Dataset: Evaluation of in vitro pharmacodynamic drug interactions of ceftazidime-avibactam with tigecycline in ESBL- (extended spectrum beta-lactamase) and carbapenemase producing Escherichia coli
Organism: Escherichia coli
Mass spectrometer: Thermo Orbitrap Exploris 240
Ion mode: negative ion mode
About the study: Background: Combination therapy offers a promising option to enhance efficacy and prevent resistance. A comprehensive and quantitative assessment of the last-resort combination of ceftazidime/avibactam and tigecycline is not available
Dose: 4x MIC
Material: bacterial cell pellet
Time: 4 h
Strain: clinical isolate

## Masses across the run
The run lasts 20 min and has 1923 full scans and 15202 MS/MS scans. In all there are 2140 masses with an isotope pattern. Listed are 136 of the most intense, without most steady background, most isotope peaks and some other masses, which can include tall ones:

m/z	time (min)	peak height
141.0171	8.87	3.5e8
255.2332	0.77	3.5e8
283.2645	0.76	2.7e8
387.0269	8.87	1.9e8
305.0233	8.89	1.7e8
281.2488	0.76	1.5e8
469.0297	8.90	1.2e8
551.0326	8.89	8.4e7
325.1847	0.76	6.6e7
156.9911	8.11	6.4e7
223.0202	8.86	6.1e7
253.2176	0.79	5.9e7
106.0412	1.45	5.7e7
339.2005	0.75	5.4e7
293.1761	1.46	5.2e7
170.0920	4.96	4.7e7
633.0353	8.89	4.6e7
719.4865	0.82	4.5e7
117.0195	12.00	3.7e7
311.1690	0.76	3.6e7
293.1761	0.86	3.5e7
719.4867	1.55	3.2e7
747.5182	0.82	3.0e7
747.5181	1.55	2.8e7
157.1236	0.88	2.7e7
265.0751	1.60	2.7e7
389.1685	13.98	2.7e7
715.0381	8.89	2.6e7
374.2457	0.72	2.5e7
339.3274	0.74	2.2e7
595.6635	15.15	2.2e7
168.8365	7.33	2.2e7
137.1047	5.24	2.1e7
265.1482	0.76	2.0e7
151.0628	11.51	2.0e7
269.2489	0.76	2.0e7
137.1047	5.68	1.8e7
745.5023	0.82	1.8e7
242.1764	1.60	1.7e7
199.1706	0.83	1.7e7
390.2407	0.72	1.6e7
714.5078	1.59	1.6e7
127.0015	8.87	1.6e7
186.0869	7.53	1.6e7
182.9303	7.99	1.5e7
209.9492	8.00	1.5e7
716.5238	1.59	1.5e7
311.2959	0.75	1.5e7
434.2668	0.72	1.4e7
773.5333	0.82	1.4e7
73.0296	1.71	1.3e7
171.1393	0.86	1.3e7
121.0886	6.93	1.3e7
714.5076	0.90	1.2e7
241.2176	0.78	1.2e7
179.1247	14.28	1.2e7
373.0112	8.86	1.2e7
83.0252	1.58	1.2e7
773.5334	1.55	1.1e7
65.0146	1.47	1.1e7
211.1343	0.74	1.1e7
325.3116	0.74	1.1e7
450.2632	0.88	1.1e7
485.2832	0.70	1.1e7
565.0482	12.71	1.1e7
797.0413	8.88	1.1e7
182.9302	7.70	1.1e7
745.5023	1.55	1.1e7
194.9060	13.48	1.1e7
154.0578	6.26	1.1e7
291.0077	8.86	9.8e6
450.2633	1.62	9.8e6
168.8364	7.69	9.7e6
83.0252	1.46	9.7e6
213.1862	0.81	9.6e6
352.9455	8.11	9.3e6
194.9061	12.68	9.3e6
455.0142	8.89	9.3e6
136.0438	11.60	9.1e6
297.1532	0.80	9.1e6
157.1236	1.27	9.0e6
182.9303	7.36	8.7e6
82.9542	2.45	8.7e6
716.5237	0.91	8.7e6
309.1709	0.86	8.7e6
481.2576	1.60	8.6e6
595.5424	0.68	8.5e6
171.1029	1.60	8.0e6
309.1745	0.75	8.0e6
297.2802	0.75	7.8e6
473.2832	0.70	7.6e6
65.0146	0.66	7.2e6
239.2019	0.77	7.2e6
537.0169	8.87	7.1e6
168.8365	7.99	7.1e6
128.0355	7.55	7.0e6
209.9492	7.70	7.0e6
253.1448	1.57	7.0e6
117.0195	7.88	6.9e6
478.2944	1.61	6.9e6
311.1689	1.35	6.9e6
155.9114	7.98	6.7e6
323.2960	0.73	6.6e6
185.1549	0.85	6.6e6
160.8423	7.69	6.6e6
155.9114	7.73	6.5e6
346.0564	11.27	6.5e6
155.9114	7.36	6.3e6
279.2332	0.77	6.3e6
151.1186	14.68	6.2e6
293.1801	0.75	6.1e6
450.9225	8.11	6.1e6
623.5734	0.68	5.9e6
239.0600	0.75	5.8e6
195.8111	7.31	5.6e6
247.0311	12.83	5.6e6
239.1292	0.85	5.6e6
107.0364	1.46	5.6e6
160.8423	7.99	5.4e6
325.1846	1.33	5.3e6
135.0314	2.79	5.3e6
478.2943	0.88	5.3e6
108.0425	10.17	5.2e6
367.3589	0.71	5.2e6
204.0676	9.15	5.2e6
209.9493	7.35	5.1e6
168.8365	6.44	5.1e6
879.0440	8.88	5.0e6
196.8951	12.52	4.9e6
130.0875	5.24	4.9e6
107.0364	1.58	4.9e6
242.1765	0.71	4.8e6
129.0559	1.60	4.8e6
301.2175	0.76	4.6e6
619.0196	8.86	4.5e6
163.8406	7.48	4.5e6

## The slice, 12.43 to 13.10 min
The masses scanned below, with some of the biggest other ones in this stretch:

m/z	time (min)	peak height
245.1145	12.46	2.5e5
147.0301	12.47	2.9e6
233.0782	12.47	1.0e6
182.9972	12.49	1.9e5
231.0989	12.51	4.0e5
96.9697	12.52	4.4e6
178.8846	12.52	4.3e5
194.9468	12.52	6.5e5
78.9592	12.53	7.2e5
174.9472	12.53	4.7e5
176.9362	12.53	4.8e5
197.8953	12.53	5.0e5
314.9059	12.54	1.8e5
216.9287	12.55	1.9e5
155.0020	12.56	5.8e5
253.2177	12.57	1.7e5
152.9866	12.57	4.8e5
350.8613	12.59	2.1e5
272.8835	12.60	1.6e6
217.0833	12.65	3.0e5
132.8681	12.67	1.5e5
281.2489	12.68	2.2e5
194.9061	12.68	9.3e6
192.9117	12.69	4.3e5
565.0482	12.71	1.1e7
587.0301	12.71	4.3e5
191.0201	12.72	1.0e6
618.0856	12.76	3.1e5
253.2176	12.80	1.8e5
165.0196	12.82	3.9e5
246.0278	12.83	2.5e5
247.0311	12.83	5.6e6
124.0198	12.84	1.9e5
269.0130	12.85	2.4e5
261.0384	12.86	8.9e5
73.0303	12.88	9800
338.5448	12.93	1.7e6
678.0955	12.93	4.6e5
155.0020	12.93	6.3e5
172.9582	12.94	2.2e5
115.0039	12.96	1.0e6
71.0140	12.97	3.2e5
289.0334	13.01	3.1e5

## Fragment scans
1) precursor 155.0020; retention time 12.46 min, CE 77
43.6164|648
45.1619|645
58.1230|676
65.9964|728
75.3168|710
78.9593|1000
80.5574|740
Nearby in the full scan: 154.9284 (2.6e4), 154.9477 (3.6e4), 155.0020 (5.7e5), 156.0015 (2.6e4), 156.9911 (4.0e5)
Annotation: Ion formula probably C3H7O5S-. This scan alone may not settle the call. Much of the strong signal is not assigned to this ion.

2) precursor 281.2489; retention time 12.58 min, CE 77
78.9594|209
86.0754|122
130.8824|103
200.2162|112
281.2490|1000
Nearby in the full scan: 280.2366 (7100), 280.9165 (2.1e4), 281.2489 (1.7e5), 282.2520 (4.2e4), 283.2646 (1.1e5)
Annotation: Ion formula C18H33O2-; adduct and structure open.

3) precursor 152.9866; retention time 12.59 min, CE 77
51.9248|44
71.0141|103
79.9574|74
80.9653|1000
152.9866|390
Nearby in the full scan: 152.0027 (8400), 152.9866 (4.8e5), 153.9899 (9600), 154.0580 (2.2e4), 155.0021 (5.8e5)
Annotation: [M-H]- of C3H6O5S; best candidate, uncertain: 3-Sulfopropanoic acid, O=C(O)CCS(=O)(=O)O. Estimated probability 0.58.
Structure candidates for C3H6O5S [M-H]-, most likely first: 3-Sulfopropanoic acid, O=C(O)CCS(=O)(=O)O (0.58); 3-hydroxy-2-oxopropane-1-sulfonic acid, O=C(CO)CS(=O)(=O)O (0.05); not listed (0.37)
Assigned peaks: 71.0141: C3H3O2-; 80.9653: HO3S-; 152.9866: precursor

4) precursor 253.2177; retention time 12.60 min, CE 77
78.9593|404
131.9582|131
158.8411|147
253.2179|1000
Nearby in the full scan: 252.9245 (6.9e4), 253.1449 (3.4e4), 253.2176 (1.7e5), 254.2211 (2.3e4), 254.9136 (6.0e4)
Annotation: Ion formula C16H29O2-; adduct and structure open.

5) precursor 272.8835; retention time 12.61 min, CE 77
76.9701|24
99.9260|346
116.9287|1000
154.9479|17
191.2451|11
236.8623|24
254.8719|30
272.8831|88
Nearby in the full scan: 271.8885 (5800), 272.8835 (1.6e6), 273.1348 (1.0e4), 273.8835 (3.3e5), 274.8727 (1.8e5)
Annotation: Reads as inorganic or metal-containing ion. This scan alone may not settle the call. Estimated probability 0.78.

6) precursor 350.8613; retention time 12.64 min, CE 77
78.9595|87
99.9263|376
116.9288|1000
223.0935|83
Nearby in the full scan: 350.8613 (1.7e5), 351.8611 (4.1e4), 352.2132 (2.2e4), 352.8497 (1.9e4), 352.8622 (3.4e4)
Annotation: Reads as inorganic or metal-containing ion. Estimated probability 0.80.

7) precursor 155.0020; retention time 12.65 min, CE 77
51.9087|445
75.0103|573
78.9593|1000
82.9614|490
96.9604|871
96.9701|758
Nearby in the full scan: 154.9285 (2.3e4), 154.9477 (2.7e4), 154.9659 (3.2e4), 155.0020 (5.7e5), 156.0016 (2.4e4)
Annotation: Ion formula probably C3H7O5S-. This scan alone may not settle the call. Much of the strong signal is not assigned to this ion.

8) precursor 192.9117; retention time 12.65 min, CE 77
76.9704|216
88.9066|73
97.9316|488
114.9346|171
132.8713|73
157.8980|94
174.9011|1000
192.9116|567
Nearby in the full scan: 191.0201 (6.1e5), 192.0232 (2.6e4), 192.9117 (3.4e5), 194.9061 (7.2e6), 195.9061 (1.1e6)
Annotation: Reads as inorganic or metal-containing ion. This scan alone may not settle the call. Estimated probability 0.78.

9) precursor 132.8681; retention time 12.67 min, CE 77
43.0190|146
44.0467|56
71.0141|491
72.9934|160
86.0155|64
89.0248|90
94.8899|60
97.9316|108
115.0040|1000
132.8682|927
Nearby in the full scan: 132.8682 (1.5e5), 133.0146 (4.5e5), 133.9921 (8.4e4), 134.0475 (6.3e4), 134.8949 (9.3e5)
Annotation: Unknown. The spectrum may be mixed.

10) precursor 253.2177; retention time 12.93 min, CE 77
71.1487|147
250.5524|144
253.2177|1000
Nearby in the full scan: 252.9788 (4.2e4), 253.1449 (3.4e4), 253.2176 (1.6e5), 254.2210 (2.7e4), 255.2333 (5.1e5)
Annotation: Ion formula C16H29O2-; adduct and structure open. This scan alone may not settle the call.

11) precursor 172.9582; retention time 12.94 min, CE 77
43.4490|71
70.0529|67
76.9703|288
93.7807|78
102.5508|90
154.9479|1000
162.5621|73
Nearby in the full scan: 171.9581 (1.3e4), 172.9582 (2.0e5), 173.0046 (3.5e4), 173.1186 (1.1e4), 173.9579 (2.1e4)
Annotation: Ion formula C2H5O5S2-; adduct and structure open. This scan alone may not settle the call. Estimated probability 0.93.
Assigned peaks: 76.9703: CHO2S-; 154.9479: C2H3O4S2-

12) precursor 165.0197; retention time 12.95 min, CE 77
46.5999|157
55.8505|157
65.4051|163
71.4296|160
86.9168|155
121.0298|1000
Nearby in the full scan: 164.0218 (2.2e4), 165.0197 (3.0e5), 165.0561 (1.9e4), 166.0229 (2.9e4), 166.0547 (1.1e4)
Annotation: Ion C8H5O4-, likely [M-H]- of C8H6O4; structure open. Estimated probability 0.97.
Assigned peaks: 121.0298: C7H5O2-

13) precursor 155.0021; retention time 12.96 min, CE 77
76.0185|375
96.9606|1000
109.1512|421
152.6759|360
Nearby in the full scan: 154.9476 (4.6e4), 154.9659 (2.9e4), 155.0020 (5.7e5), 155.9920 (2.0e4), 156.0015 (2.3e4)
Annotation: Ion formula C3H7O5S-; adduct and structure open. This scan alone may not settle the call.

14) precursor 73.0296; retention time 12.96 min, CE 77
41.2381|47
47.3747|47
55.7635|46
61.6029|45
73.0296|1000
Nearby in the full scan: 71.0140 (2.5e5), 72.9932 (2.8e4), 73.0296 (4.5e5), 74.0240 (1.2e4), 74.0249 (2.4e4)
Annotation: Ion formula probably C3H5O2-. This scan alone may not settle the call.

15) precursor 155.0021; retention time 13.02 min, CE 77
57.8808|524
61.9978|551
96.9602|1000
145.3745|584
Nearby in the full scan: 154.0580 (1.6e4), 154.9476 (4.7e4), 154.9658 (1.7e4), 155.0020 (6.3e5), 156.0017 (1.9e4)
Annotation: Ion formula probably C3H7O5S-.

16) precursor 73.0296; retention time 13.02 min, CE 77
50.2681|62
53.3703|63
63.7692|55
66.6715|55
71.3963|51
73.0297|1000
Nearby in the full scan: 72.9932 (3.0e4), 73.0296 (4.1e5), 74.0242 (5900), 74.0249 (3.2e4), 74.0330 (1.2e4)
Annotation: Ion formula probably C3H5O2-. This scan alone may not settle the call.

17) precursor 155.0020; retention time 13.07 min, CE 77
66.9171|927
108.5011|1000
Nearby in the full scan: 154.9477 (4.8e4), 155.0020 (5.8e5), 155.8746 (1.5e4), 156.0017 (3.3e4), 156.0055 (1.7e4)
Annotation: Ion formula probably C3H7O5S-. This scan alone may not settle the call.

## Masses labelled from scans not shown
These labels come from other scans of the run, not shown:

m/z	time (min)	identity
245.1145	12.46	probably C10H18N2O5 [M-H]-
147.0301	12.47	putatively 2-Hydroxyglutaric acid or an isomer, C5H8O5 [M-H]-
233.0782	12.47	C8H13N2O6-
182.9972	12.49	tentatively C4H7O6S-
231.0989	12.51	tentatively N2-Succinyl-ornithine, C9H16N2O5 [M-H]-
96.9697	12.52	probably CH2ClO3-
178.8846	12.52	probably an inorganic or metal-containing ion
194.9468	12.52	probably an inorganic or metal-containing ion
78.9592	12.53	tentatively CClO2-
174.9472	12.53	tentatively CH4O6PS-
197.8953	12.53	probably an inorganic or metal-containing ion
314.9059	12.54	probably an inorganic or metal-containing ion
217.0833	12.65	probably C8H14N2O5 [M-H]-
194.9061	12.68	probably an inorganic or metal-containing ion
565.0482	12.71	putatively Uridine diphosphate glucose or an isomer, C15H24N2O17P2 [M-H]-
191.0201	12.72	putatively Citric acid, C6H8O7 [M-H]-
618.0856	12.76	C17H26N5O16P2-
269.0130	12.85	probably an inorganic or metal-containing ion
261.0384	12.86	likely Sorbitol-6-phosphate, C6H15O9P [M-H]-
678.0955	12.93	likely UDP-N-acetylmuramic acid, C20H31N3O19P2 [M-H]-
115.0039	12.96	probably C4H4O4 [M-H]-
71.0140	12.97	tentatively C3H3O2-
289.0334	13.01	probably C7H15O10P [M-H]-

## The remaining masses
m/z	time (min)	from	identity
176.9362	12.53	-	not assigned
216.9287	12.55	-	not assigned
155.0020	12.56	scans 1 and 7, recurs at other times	tentatively C3H7O5S- (the spectrum may be mixed) (perhaps background, or a peak's tail)
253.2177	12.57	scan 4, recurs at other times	probably C16H29O2- (perhaps background, or a peak's tail)
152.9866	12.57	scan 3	tentatively 3-Sulfopropanoic acid, C3H6O5S [M-H]-
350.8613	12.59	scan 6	probably an inorganic or metal-containing ion
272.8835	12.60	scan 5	probably an inorganic or metal-containing ion
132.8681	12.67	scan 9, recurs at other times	not assigned (perhaps background, or a peak's tail)
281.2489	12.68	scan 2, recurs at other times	probably C18H33O2- (perhaps background, or a peak's tail)
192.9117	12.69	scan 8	probably an inorganic or metal-containing ion
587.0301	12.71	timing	probably [M+Na-2H]- of the molecule that gives 565.0482 (putatively Uridine diphosphate glucose or an isomer)
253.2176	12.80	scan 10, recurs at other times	probably C16H29O2- (perhaps background, or a peak's tail)
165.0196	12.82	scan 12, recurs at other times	probably C8H6O4 [M-H]- (perhaps background, or a peak's tail)
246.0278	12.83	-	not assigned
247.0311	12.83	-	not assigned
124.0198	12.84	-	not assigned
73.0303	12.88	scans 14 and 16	tentatively C3H5O2-
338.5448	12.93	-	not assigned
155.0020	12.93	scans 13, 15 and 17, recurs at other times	probably C3H7O5S- (perhaps background, or a peak's tail)
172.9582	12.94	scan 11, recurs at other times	probably C2H5O5S2- (perhaps background, or a peak's tail)

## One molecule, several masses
- At 12.71 min, 2 masses probably come from one molecule, putatively Uridine diphosphate glucose or an isomer (C15H24N2O17P2): 565.0482 [M-H]- and 587.0301 [M+Na-2H]-.